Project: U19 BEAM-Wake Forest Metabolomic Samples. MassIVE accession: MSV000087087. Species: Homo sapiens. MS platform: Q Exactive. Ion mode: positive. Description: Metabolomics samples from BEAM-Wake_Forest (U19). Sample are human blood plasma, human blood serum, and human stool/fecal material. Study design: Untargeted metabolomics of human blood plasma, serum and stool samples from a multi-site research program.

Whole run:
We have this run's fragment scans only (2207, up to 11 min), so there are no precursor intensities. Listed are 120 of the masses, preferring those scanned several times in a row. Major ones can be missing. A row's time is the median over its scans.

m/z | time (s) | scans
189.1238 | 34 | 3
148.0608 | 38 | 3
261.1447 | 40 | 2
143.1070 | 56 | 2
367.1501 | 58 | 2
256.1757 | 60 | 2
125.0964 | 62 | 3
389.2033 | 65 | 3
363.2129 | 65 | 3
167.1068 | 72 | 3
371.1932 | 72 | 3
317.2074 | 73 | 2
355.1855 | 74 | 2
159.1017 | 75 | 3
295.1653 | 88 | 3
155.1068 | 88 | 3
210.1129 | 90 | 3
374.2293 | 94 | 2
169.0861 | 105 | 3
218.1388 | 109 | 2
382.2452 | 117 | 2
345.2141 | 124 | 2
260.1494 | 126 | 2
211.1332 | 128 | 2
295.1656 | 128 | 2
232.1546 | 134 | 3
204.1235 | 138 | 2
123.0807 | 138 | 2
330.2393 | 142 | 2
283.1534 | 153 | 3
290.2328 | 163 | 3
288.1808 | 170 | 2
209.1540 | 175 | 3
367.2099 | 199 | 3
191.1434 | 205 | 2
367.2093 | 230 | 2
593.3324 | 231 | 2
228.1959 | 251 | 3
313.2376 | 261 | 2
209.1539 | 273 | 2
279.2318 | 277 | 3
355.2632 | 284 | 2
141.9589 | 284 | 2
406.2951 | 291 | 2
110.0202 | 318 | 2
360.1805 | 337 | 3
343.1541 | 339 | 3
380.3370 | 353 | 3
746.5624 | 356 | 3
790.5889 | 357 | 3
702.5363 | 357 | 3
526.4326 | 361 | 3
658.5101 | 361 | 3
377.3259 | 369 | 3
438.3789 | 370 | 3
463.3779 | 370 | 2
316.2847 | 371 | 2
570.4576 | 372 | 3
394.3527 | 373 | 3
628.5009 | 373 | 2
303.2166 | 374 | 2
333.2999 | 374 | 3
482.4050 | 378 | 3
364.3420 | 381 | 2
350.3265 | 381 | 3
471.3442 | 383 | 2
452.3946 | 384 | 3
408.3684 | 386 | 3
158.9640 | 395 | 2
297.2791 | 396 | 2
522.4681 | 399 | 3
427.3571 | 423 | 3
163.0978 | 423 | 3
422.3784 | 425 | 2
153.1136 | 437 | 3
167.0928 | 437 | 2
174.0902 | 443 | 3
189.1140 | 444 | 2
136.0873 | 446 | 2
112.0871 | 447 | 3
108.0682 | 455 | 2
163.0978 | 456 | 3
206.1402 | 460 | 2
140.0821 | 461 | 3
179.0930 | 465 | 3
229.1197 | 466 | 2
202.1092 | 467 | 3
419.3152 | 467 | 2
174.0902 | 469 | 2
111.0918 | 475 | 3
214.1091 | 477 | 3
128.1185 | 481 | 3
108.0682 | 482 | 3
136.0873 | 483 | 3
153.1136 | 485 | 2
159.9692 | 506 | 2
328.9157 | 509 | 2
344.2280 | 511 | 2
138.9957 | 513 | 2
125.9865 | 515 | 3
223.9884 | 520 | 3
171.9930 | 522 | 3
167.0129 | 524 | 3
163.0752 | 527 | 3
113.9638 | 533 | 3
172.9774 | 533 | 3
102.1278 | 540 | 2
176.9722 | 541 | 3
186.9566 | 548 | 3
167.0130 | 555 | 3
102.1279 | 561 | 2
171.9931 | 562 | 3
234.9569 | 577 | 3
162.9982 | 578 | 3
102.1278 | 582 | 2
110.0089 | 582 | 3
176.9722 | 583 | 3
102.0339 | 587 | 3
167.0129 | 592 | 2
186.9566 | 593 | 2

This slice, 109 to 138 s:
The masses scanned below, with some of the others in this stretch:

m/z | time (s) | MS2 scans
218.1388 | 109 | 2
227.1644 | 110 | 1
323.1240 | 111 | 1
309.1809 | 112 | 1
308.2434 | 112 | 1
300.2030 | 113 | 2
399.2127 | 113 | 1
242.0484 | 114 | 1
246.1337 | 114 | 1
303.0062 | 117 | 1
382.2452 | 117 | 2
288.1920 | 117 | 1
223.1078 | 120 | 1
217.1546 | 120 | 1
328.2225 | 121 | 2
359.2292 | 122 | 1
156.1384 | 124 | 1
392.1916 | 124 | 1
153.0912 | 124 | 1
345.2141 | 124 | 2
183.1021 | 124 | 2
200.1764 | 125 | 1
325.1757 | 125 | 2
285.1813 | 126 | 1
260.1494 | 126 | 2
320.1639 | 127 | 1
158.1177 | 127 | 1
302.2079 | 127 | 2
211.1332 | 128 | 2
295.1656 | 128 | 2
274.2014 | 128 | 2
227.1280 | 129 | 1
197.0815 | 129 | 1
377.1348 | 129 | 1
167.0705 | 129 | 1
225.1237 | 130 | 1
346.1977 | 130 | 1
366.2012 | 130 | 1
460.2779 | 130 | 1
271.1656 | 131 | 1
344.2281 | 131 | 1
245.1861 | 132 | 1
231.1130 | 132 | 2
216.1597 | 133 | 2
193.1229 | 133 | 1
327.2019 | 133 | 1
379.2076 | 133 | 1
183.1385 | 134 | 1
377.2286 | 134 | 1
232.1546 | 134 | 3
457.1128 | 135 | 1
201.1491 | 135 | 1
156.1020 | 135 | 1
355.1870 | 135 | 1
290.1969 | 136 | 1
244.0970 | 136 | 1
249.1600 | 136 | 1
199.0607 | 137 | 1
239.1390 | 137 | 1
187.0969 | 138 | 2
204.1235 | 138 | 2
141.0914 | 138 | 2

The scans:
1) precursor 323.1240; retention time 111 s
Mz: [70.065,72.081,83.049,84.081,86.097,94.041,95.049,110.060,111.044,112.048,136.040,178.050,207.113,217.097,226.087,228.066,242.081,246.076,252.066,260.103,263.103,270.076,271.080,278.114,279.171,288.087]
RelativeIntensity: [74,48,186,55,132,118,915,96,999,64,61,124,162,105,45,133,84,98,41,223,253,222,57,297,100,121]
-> Ion C15H19N2O6+, likely [M+NH4]+ of C15H15NO6; structure open. Confidence 0.77.
Peak formulas, by exact mass: 70.065 = C4H8N+; 72.081 = C4H10N+; 83.049 = C5H7O+; 84.081 = C5H10N+; 86.097 = C5H12N+; 94.041 = C6H6O+•; 95.049 = C6H7O+; 110.060 = C6H8NO+; 111.044 = C6H7O2+; 136.040 = C7H6NO2+; 178.050 = C9H8NO3+; 207.113 = C11H15N2O2+; 217.097 = C12H13N2O2+; 226.087 = C14H12NO2+; 228.066 = C13H10NO3+; 242.081 = C14H12NO3+; 246.076 = C13H12NO4+ (C2H7NO2 lost); 252.066 = C15H10NO3+; 263.103 = C13H15N2O4+ (C2H4O2 lost); 270.076 = C15H12NO4+ (2 H2O + NH3 lost); 288.087 = C15H14NO5+ (H2O + NH3 lost)

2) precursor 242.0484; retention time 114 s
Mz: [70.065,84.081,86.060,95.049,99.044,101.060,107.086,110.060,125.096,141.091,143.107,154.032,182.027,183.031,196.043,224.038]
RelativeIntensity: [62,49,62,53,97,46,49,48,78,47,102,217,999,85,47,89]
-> Ion C10H12NO4S+, likely [M+H]+ of C10H11NO4S; structure open. Confidence 0.76.
Peak formulas, by exact mass: 70.065 = C4H8N+; 86.060 = C4H8NO+; 95.049 = C6H7O+; 99.044 = C5H7O2+; 101.060 = C5H9O2+; 107.086 = C8H11+; 110.060 = C6H8NO+; 154.032 = C7H8NOS+ (C3H4O3 lost); 182.027 = C8H8NO2S+ (C2H4O2 lost); 196.043 = C9H10NO2S+ (CH2O2 lost); 224.038 = C10H10NO3S+ (H2O lost)

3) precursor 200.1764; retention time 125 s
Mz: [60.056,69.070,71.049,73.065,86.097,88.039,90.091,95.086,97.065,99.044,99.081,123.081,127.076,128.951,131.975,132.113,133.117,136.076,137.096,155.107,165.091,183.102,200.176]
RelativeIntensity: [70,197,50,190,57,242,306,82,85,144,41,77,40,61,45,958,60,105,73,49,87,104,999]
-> Ion C10H22N3O+, likely [M+H]+ of C10H21N3O; structure open. Confidence 0.89. Class: Organonitrogen compounds. This scan alone may not settle the call.
Structure candidates for C10H21N3O [M+H]+, most likely first: CC(C)=CCNC(=N)NCCCCO (in silico), p=10%; CC(C)=CCN(CCCCO)C(=N)N (in silico), p=3%; none of these, p=87%
Peak formulas, by exact mass: 69.070 = C5H9+; 71.049 = C4H7O+; 73.065 = C4H9O+; 86.097 = C5H12N+; 90.091 = C4H12NO+; 95.086 = C7H11+; 97.065 = C6H9O+; 99.081 = C6H11O+; 132.113 = C5H14N3O+ (C5H8 lost); 200.176 = C10H22N3O+ precursor

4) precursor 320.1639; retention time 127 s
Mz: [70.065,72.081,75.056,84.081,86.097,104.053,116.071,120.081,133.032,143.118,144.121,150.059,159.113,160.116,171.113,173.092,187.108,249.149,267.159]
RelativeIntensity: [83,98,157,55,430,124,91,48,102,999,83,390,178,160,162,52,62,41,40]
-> Ion C13H26N3O4S+, likely [M+H]+ of C13H25N3O4S; structure open. Confidence 0.99.
Structure candidates for C13H25N3O4S [M+H]+, most likely first: Gly-Ile-Met, CCC(C)C(NC(=O)CN)C(=O)NC(CCSC)C(=O)O, p=18%; none of these, p=82%
Peak formulas, by exact mass: 70.065 = C4H8N+; 72.081 = C4H10N+; 75.056 = C2H7N2O+; 84.081 = C5H10N+; 86.097 = C5H12N+; 104.053 = C4H10NS+; 116.071 = C5H10NO2+; 120.081 = C8H10N+; 133.032 = C5H9O2S+; 143.118 = C7H15N2O+; 150.059 = C5H12NO2S+; 159.113 = C7H15N2O2+; 160.116 = C8H18NS+; 171.113 = C8H15N2O2+; 173.092 = C7H13N2O3+; 187.108 = C8H15N2O3+

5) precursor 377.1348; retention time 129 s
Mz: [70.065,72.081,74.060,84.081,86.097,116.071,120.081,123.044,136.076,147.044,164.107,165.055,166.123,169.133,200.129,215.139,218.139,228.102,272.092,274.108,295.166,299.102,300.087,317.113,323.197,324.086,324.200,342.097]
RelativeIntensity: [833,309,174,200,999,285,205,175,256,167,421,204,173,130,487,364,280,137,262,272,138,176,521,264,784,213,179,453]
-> Mass differences fit H2O + NH3 to 342.097, C2H4O2 to 317.113. Low-mass fragments fit 166.123 C10H16NO+, 164.107 C10H14NO+, 136.076 C8H10NO+, 123.044 C7H7O2+, 120.081 C8H10N+, 116.071 C5H10NO2+, 86.097 C5H12N+, 84.081 C5H10N+, 74.060 C3H8NO+, 72.081 C4H10N+, 70.065 C4H8N+. Commonly read as 136.076 (tyrosine immonium), 120.081 (phenylalanine immonium), 86.097 (leucine or isoleucine immonium), though other structures fit.

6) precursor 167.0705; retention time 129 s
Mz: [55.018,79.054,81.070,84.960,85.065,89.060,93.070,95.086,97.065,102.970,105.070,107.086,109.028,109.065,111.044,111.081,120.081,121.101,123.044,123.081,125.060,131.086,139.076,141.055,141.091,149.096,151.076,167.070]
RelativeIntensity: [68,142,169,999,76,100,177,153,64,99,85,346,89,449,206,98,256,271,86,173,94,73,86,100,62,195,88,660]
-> Mass differences fit CO2 to 123.081, C2H2O3 to 93.070, C3H2O3 to 81.070. Low-mass fragments fit 141.055 C7H9O3+, 139.076 C8H11O2+, 125.060 C7H9O2+, 123.081 C8H11O+, 123.044 C7H7O2+, 111.081 C7H11O+, 111.044 C6H7O2+, 109.065 C7H9O+, 109.028 C6H5O2+, 107.086 C8H11+, 105.070 C8H9+, 97.065 C6H9O+, 95.086 C7H11+, 93.070 C7H9+, 89.060 C4H9O2+, 85.065 C5H9O+, 81.070 C6H9+, 79.054 C6H7+, 55.018 C3H3O+.

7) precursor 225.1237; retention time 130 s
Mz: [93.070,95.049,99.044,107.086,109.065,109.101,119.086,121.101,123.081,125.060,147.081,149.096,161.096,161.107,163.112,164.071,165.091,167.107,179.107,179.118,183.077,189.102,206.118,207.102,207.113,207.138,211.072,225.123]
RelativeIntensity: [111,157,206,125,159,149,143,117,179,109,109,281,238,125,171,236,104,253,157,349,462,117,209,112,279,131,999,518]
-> Ion C11H17N2O3+, likely [M+H]+ of C11H16N2O3; structure open. Confidence 0.75.
Peak formulas, by exact mass: 93.070 = C7H9+; 95.049 = C6H7O+; 99.044 = C5H7O2+; 107.086 = C8H11+; 109.065 = C7H9O+; 109.101 = C8H13+; 119.086 = C9H11+; 121.101 = C9H13+; 123.081 = C8H11O+; 125.060 = C7H9O2+; 147.081 = C10H11O+ (CH6N2O2 lost); 149.096 = C10H13O+ (CH4N2O2 lost); 161.107 = C10H13N2+ (CH2O2 + H2O lost); 164.071 = C9H10NO2+ (C2H7NO lost); 165.091 = C10H13O2+ (CH4N2O lost); 167.107 = C10H15O2+ (CH2N2O lost); 179.118 = C10H15N2O+ (CH2O2 lost); 183.077 = C8H11N2O3+ (C3H6 lost); 189.102 = C11H13N2O+ (2 H2O lost); 207.113 = C11H15N2O2+ (H2O lost); 225.123 = C11H17N2O3+ precursor

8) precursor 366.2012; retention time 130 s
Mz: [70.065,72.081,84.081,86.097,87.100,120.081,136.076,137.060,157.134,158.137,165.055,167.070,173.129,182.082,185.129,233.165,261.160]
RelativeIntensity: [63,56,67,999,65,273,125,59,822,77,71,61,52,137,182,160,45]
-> Ion C18H28N3O5+, likely [M+H]+ of C18H27N3O5; structure open. Confidence 0.98. Class: Polypeptides.
Structure candidates for C18H27N3O5 [M+H]+, most likely first: Ile-Ala-Tyr, CCC(C)C(N)C(=O)NC(C)C(=O)NC(Cc1ccc(O)cc1)C(=O)O, p=17%; Ala-Ile-Tyr, CCC(C)C(NC(=O)C(C)N)C(=O)NC(Cc1ccc(O)cc1)C(=O)O, p=10%; Leu-Ala-Tyr, CC(C)CC(N)C(=O)NC(C)C(=O)NC(Cc1ccc(O)cc1)C(=O)O, p=6%; none of these, p=67%
Peak formulas, by exact mass: 70.065 = C4H8N+; 72.081 = C4H10N+; 84.081 = C5H10N+; 86.097 = C5H12N+; 120.081 = C8H10N+; 136.076 = C8H10NO+; 137.060 = C8H9O2+; 157.134 = C8H17N2O+; 165.055 = C9H9O3+; 167.070 = C9H11O3+; 173.129 = C8H17N2O2+; 182.082 = C9H12NO3+; 185.129 = C9H17N2O2+; 233.165 = C14H21N2O+; 261.160 = C15H21N2O2+

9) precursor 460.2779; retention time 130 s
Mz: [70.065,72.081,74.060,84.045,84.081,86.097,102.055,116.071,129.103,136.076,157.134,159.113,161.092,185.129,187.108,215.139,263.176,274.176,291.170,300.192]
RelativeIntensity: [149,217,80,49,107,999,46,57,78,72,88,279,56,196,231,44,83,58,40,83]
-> Ion C20H38N5O7+, likely [M+H]+ of C20H37N5O7; structure open. Confidence 0.92.
Structure candidates for C20H37N5O7 [M+H]+, most likely first: CCC(C)C(NC(=O)C(NC(=O)C(N)CO)C(C)C)C(=O)NC(C)C(=O)NC(C)C(=O)O (in silico), p=11%; none of these, p=89%
Peak formulas, by exact mass: 70.065 = C4H8N+; 72.081 = C4H10N+; 74.060 = C3H8NO+; 84.045 = C4H6NO+; 84.081 = C5H10N+; 86.097 = C5H12N+; 102.055 = C4H8NO2+; 116.071 = C5H10NO2+; 129.103 = C6H13N2O+; 136.076 = C8H10NO+; 157.134 = C8H17N2O+; 159.113 = C7H15N2O2+; 161.092 = C6H13N2O3+; 185.129 = C9H17N2O2+; 187.108 = C8H15N2O3+; 215.139 = C10H19N2O3+; 263.176 = C15H23N2O2+; 274.176 = C12H24N3O4+; 300.192 = C14H26N3O4+

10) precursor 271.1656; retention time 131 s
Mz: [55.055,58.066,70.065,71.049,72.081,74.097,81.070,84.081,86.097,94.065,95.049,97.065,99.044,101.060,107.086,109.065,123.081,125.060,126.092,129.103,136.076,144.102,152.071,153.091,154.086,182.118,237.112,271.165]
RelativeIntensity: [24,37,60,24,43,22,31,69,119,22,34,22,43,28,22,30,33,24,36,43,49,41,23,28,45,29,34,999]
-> Tentative composition C13H23N2O4+. This scan alone may not settle the call. Confidence 0.83.
Peak formulas, by exact mass: 55.055 = C4H7+; 58.066 = C3H8N+; 70.065 = C4H8N+; 71.049 = C4H7O+; 72.081 = C4H10N+; 74.097 = C4H12N+; 81.070 = C6H9+; 84.081 = C5H10N+; 86.097 = C5H12N+; 94.065 = C6H8N+; 95.049 = C6H7O+; 97.065 = C6H9O+; 99.044 = C5H7O2+; 101.060 = C5H9O2+; 107.086 = C8H11+; 109.065 = C7H9O+; 123.081 = C8H11O+; 125.060 = C7H9O2+; 126.092 = C7H12NO+; 129.103 = C6H13N2O+; 136.076 = C8H10NO+; 144.102 = C7H14NO2+; 152.071 = C8H10NO2+; 153.091 = C9H13O2+; 154.086 = C8H12NO2+; 182.118 = C10H16NO2+ (C3H7NO2 lost); 271.165 = C13H23N2O4+ precursor

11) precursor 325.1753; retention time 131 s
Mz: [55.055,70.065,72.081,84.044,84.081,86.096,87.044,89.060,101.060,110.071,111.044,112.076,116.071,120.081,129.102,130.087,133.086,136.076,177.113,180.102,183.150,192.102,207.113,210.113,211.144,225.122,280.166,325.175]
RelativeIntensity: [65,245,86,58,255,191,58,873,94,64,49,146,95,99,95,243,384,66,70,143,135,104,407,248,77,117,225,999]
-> Tentative composition C16H25N2O5+. This ion alone may not settle the call. Confidence 0.84.
Peak formulas, by exact mass: 55.055 = C4H7+; 70.065 = C4H8N+; 72.081 = C4H10N+; 84.044 = C4H6NO+; 84.081 = C5H10N+; 86.096 = C5H12N+; 87.044 = C4H7O2+; 89.060 = C4H9O2+; 101.060 = C5H9O2+; 111.044 = C6H7O2+; 112.076 = C6H10NO+; 116.071 = C5H10NO2+; 120.081 = C8H10N+; 129.102 = C6H13N2O+; 130.087 = C6H12NO2+; 133.086 = C6H13O3+; 136.076 = C8H10NO+; 177.113 = C8H17O4+; 180.102 = C10H14NO2+; 183.150 = C10H19N2O+; 192.102 = C11H14NO2+; 207.113 = C11H15N2O2+; 210.113 = C11H16NO3+; 211.144 = C11H19N2O2+; 325.175 = C16H25N2O5+ precursor

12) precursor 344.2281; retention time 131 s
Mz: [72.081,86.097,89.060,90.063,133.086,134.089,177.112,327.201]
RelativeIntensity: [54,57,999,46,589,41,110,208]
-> [M+NH4]+ of C14H30O8: heptaethylene glycol, OCCOCCOCCOCCOCCOCCOCCO, or an isomer much like it. Confidence 0.98. Class: Organooxygen compounds.
Structure candidates for C14H30O8 [M+NH4]+, most likely first: heptaethylene glycol, OCCOCCOCCOCCOCCOCCOCCO, p=48%; none of these, p=52%
Peak formulas, by exact mass: 89.060 = C4H9O2+; 133.086 = C6H13O3+; 177.112 = C8H17O4+; 327.201 = C14H31O8+ (NH3 lost)

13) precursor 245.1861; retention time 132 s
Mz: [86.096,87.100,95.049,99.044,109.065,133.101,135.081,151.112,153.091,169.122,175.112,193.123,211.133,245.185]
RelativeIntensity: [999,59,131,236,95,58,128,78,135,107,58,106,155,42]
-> Ion C12H25N2O3+, likely [M+H]+ of C12H24N2O3; structure open. Confidence 1.00. Class: Carboxylic acids and derivatives.
Structure candidates for C12H24N2O3 [M+H]+, most likely first: H-Leu-Ile-OH, CCC(C)C(NC(=O)C(N)CC(C)C)C(=O)O, p=6%; Leucylleucine, CC(C)CC(N)C(=O)NC(CC(C)C)C(=O)O, p=5%; none of these, p=89%
Peak formulas, by exact mass: 86.096 = C5H12N+; 95.049 = C6H7O+; 99.044 = C5H7O2+; 109.065 = C7H9O+; 133.101 = C10H13+; 135.081 = C9H11O+; 151.112 = C10H15O+; 153.091 = C9H13O2+; 169.122 = C10H17O2+ (C2H8N2O lost); 245.185 = C12H25N2O3+ precursor

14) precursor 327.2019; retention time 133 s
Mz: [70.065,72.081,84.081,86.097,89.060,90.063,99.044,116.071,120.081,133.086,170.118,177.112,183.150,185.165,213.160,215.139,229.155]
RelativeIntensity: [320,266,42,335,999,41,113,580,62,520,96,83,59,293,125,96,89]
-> Appears at about the same time as scan 12, and together they fit one molecule, C14H30O8, as [M+NH4]+ there and [M+H]+ here. Without that clue: Low-mass fragments fit 170.118 C9H16NO2+, 133.086 C6H13O3+, 120.081 C8H10N+, 116.071 C5H10NO2+, 99.044 C5H7O2+, 89.060 C4H9O2+, 86.097 C5H12N+, 72.081 C4H10N+, 70.065 C4H8N+. Commonly read as 133.086 (polyethylene glycol unit), 89.060 (polyethylene glycol unit), 86.097 (leucine or isoleucine immonium), though other structures fit.

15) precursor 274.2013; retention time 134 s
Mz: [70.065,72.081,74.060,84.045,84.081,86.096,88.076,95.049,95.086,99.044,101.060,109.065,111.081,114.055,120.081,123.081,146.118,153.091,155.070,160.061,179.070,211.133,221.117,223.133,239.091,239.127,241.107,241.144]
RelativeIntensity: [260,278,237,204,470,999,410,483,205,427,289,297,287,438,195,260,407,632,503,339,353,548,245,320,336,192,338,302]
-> Tentative composition C14H28NO4+. Confidence 0.77.
Peak formulas, by exact mass: 70.065 = C4H8N+; 72.081 = C4H10N+; 74.060 = C3H8NO+; 84.045 = C4H6NO+; 84.081 = C5H10N+; 86.096 = C5H12N+; 88.076 = C4H10NO+; 95.049 = C6H7O+; 95.086 = C7H11+; 99.044 = C5H7O2+; 101.060 = C5H9O2+; 109.065 = C7H9O+; 111.081 = C7H11O+; 114.055 = C5H8NO2+; 120.081 = C8H10N+; 123.081 = C8H11O+; 146.118 = C7H16NO2+; 160.061 = C6H10NO4+; 211.133 = C12H19O3+

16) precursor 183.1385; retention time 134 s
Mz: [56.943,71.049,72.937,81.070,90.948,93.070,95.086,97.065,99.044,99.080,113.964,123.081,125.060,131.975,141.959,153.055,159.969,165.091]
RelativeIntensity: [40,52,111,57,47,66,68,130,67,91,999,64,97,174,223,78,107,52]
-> Ion formula C11H19O2+; adduct and structure open. This scan alone may not settle the call. Some main peaks are unassigned, so the spectrum may be mixed.

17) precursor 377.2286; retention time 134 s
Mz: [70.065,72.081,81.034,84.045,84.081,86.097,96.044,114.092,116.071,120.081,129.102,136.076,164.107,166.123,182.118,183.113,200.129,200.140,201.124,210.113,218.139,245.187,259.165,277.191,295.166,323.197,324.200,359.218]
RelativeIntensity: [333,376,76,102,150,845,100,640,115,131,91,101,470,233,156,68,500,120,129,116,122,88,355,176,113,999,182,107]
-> Ion C17H33N2O7+, likely [M+H]+ of C17H32N2O7; structure open. Confidence 0.86.
Peak formulas, by exact mass: 70.065 = C4H8N+; 72.081 = C4H10N+; 81.034 = C5H5O+; 84.045 = C4H6NO+; 84.081 = C5H10N+; 86.097 = C5H12N+; 96.044 = C5H6NO+; 114.092 = C6H12NO+; 116.071 = C5H10NO2+; 120.081 = C8H10N+; 129.102 = C6H13N2O+; 136.076 = C8H10NO+; 164.107 = C10H14NO+; 166.123 = C10H16NO+; 182.118 = C10H16NO2+; 183.113 = C9H15N2O2+; 200.129 = C10H18NO3+; 201.124 = C9H17N2O3+; 218.139 = C10H20NO4+; 245.187 = C12H25N2O3+; 259.165 = C12H23N2O4+; 277.191 = C16H25N2O2+; 295.166 = C15H23N2O4+; 323.197 = C17H27N2O4+ (3 H2O lost); 359.218 = C17H31N2O6+ (H2O lost)

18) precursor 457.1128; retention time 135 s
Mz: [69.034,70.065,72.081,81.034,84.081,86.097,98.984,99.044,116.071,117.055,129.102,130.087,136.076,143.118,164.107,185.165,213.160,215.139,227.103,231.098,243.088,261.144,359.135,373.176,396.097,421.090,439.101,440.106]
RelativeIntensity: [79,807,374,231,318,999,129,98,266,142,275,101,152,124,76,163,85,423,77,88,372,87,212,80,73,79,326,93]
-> [M+H]+ of C17H21N4O9P; best candidate, uncertain: flavin mononucleotide, Cc1cc2nc3c(O)nc(=O)nc-3n(CC(O)C(O)C(O)COP(=O)(O)O)c2cc1C. Confidence 0.59. Class: Pteridines and derivatives.
Structure candidates for C17H21N4O9P [M+H]+, most likely first: flavin mononucleotide, Cc1cc2nc3c(O)nc(=O)nc-3n(CC(O)C(O)C(O)COP(=O)(O)O)c2cc1C, p=59%; Cc1cc2nc3c(=O)[nH]c(=O)nc-3n(CC(O)C(OP(=O)(O)O)C(O)CO)c2cc1C, p=14%; Cc1cc2nc3c(=O)[nH]c(=O)nc-3n(CC(O)C(O)C(CO)OP(=O)(O)O)c2cc1C, p=9%; Cc1ccc2c(nc3c(=O)[nH]c(=O)nc-3n2CC(O)C(O)C(O)COP(=O)(O)O)c1C, p=6%; Cc1cc2nc3c(=O)n(P(=O)(O)O)c(=O)nc-3n(CC(O)C(O)C(O)CO)c2cc1C, p=5%; none of these, p=7%
Peak formulas, by exact mass: 69.034 = C4H5O+; 70.065 = C4H8N+; 72.081 = C4H10N+; 81.034 = C5H5O+; 84.081 = C5H10N+; 86.097 = C5H12N+; 98.984 = H4O4P+; 99.044 = C5H7O2+; 116.071 = C5H10NO2+; 117.055 = C5H9O3+; 129.102 = C6H13N2O+; 130.087 = C6H12NO2+; 136.076 = C8H10NO+; 143.118 = C7H15N2O+; 164.107 = C10H14NO+; 227.103 = C10H15N2O4+; 231.098 = C9H15N2O5+; 359.135 = C17H19N4O5+ (H3PO4 lost); 396.097 = C16H19N3O7P+ (CH3NO2 lost); 421.090 = C17H18N4O7P+ (2 H2O lost); 439.101 = C17H20N4O8P+ (H2O lost)

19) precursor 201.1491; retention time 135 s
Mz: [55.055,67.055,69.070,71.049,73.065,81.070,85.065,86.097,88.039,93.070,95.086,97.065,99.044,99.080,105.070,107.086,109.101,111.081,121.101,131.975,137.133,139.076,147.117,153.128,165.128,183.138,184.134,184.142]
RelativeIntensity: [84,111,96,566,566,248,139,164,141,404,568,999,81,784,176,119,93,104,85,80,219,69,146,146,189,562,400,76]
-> Mass differences fit H2O to 183.138, 2 H2O to 165.128, 3 H2O to 147.117, CH2O2 + H2O to 137.133. Low-mass fragments fit 153.128 C10H17O+, 137.133 C10H17+, 111.081 C7H11O+, 109.101 C8H13+, 99.080 C6H11O+, 99.044 C5H7O2+, 97.065 C6H9O+, 95.086 C7H11+, 85.065 C5H9O+, 81.070 C6H9+, 73.065 C4H9O+, 71.049 C4H7O+, 69.070 C5H9+, 67.055 C5H7+, 55.055 C4H7+.

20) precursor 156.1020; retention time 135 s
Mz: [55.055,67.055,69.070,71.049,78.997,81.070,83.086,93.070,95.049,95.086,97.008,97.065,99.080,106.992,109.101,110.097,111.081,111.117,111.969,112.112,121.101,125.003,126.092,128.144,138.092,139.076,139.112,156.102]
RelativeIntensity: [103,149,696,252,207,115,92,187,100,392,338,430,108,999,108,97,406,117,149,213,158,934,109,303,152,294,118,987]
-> Ion C8H14NO2+, likely [M+H]+ of C8H13NO2; structure open. Confidence 0.78.
Peak formulas, by exact mass: 55.055 = C4H7+; 67.055 = C5H7+ (C3H7NO2 lost); 69.070 = C5H9+ (C3H5NO2 lost); 71.049 = C4H7O+ (C4H7NO lost); 81.070 = C6H9+ (C2H5NO2 lost); 83.086 = C6H11+ (C2H3NO2 lost); 93.070 = C7H9+ (CH5NO2 lost); 95.049 = C6H7O+ (C2H7NO lost); 95.086 = C7H11+ (CH3NO2 lost); 97.065 = C6H9O+ (C2H5NO lost); 99.080 = C6H11O+ (C2H3NO lost); 110.097 = C7H12N+ (CH2O2 lost); 111.081 = C7H11O+ (CH3NO lost); 112.112 = C7H14N+ (CO2 lost); 126.092 = C7H12NO+ (CH2O lost); 138.092 = C8H12NO+ (H2O lost); 139.076 = C8H11O2+ (NH3 lost); 156.102 = C8H14NO2+ precursor

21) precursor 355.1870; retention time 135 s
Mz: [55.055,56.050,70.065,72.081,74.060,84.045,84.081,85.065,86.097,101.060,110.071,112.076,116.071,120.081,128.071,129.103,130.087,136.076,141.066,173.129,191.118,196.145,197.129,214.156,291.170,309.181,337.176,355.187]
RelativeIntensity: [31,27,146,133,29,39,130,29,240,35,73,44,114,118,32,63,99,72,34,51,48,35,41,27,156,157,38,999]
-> Tentative composition C17H27N2O6+. Confidence 0.70.
Peak formulas, by exact mass: 55.055 = C4H7+; 56.050 = C3H6N+; 70.065 = C4H8N+; 72.081 = C4H10N+; 74.060 = C3H8NO+; 84.045 = C4H6NO+; 84.081 = C5H10N+; 85.065 = C5H9O+; 86.097 = C5H12N+; 101.060 = C5H9O2+; 112.076 = C6H10NO+; 116.071 = C5H10NO2+; 120.081 = C8H10N+; 128.071 = C6H10NO2+; 129.103 = C6H13N2O+; 130.087 = C6H12NO2+; 136.076 = C8H10NO+; 141.066 = C6H9N2O2+; 173.129 = C8H17N2O2+; 191.118 = C11H15N2O+; 197.129 = C10H17N2O2+; 291.170 = C16H23N2O3+ (CH2O2 + H2O lost); 309.181 = C16H25N2O4+ (CH2O2 lost); 337.176 = C17H25N2O5+ (H2O lost); 355.187 = C17H27N2O6+ precursor

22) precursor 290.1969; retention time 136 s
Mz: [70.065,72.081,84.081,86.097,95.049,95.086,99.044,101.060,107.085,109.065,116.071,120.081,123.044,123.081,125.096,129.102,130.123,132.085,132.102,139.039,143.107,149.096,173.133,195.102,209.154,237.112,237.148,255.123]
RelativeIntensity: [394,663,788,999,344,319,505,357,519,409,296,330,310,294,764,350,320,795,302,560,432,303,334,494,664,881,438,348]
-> Tentative composition C14H28NO5+. This scan alone may not settle the call. Confidence 0.71.
Peak formulas, by exact mass: 70.065 = C4H8N+; 72.081 = C4H10N+; 84.081 = C5H10N+; 86.097 = C5H12N+; 95.049 = C6H7O+; 95.086 = C7H11+; 99.044 = C5H7O2+; 101.060 = C5H9O2+; 107.085 = C8H11+; 109.065 = C7H9O+; 116.071 = C5H10NO2+; 120.081 = C8H10N+; 123.044 = C7H7O2+; 123.081 = C8H11O+; 125.096 = C8H13O+; 130.123 = C7H16NO+; 132.102 = C6H14NO2+; 139.039 = C7H7O3+; 143.107 = C8H15O2+; 149.096 = C10H13O+; 173.133 = C13H17+; 195.102 = C11H15O3+; 209.154 = C13H21O2+; 237.148 = C14H21O3+ (2 H2O + NH3 lost)

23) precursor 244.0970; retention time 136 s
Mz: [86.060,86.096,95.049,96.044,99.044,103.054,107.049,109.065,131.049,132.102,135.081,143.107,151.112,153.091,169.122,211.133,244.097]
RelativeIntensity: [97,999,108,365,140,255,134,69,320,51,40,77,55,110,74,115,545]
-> Tentative composition C14H14NO3+. Confidence 0.67.
Structure candidates for C14H14NO3 [M]+, most likely first: 2-(3-hydroxypyridin-1-ium-1-yl)-3-phenylpropanoate, O=C(O)C(Cc1ccccc1)[n+]1cccc(O)c1, p=38%; none of these, p=62%
Peak formulas, by exact mass: 86.060 = C4H8NO+; 95.049 = C6H7O+; 96.044 = C5H6NO+; 99.044 = C5H7O2+; 103.054 = C8H7+; 107.049 = C7H7O+; 109.065 = C7H9O+; 131.049 = C9H7O+; 135.081 = C9H11O+; 244.097 = C14H14NO3+ precursor

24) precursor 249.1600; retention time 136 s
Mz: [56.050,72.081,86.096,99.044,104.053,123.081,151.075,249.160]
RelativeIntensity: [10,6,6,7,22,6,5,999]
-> Tentative composition C14H21N2O2+. Confidence 0.75.
Structure candidates for C14H22N2O3 [M+H-H2O]+, most likely first: practolol, CC(=O)Nc1ccc(OCC(O)CNC(C)C)cc1, p=12%; none of these, p=88%
Peak formulas, by exact mass: 56.050 = C3H6N+; 72.081 = C4H10N+; 86.096 = C5H12N+; 99.044 = C5H7O2+; 123.081 = C8H11O+; 151.075 = C9H11O2+ (C5H10N2 lost); 249.160 = C14H21N2O2+ precursor

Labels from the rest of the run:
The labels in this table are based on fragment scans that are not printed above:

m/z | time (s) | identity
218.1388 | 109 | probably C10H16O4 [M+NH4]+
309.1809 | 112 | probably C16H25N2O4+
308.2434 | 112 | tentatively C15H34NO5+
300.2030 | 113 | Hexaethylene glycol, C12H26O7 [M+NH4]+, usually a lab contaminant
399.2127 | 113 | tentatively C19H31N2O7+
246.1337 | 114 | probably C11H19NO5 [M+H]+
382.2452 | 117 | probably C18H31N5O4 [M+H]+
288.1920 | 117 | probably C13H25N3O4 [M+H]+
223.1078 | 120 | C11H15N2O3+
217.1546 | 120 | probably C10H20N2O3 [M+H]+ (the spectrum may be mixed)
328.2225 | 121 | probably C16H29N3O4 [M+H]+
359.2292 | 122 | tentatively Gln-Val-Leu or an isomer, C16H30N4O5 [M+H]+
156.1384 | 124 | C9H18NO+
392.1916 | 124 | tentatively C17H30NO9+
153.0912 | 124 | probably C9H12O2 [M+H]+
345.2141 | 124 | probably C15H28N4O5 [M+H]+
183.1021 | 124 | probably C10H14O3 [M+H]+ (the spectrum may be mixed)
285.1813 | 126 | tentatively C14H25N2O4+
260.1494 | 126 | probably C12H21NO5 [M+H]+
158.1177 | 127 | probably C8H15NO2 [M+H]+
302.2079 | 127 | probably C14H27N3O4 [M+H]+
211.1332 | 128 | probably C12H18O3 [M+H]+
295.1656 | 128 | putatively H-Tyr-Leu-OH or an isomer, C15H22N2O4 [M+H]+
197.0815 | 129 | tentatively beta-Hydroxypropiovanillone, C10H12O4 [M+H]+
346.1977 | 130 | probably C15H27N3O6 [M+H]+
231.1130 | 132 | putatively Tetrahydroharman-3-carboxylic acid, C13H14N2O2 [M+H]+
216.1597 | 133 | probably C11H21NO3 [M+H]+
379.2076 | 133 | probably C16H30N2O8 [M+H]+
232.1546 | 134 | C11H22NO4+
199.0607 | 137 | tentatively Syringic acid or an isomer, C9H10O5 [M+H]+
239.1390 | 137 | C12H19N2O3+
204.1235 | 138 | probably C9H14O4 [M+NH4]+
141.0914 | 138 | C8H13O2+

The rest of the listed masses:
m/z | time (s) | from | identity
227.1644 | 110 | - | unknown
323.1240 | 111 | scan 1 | probably C15H15NO6 [M+NH4]+
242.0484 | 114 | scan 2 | probably C10H11NO4S [M+H]+
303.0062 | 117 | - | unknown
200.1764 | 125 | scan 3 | probably C10H21N3O [M+H]+
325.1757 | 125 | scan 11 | tentatively C16H25N2O5+
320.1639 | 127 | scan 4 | probably C13H25N3O4S [M+H]+
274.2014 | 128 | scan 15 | tentatively C14H28NO4+
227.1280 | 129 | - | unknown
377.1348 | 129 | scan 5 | unknown
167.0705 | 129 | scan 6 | unknown
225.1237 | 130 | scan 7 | probably C11H16N2O3 [M+H]+
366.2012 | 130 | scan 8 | probably C18H27N3O5 [M+H]+
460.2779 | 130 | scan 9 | probably C20H37N5O7 [M+H]+
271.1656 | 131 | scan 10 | tentatively C13H23N2O4+
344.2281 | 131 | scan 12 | heptaethylene glycol or an isomer, C14H30O8 [M+NH4]+, usually a lab contaminant
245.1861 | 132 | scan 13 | probably C12H24N2O3 [M+H]+
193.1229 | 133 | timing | probably [M+H-H2O]+ of the molecule that gives 211.1332 (C12H18O3)
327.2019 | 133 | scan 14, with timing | probably [M+H]+ of the molecule that gives 344.2281 (heptaethylene glycol or an isomer), usually a lab contaminant
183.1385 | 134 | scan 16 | probably C11H19O2+ (the spectrum may be mixed)
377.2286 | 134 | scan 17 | probably C17H32N2O7 [M+H]+
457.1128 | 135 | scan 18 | tentatively flavin mononucleotide, C17H21N4O9P [M+H]+
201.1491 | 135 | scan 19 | unknown
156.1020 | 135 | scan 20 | probably C8H13NO2 [M+H]+
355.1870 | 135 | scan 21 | tentatively C17H27N2O6+
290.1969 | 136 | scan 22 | tentatively C14H28NO5+
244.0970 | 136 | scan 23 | tentatively C14H14NO3+
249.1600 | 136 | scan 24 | tentatively C14H21N2O2+
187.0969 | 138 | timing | probably [M+H]+ of the molecule that gives 204.1235 (C9H14O4)

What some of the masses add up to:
- At 128 s, 2 masses probably come from one molecule, C12H18O3: 211.1332 [M+H]+ and 193.1229 [M+H-H2O]+.
- At 131 s, 2 masses probably come from one molecule, heptaethylene glycol or an isomer (C14H30O8), usually a lab contaminant: 344.2281 [M+NH4]+ and 327.2019 [M+H]+.
- At 138 s, 2 masses probably come from one molecule, C9H14O4: 204.1235 [M+NH4]+ and 187.0969 [M+H]+.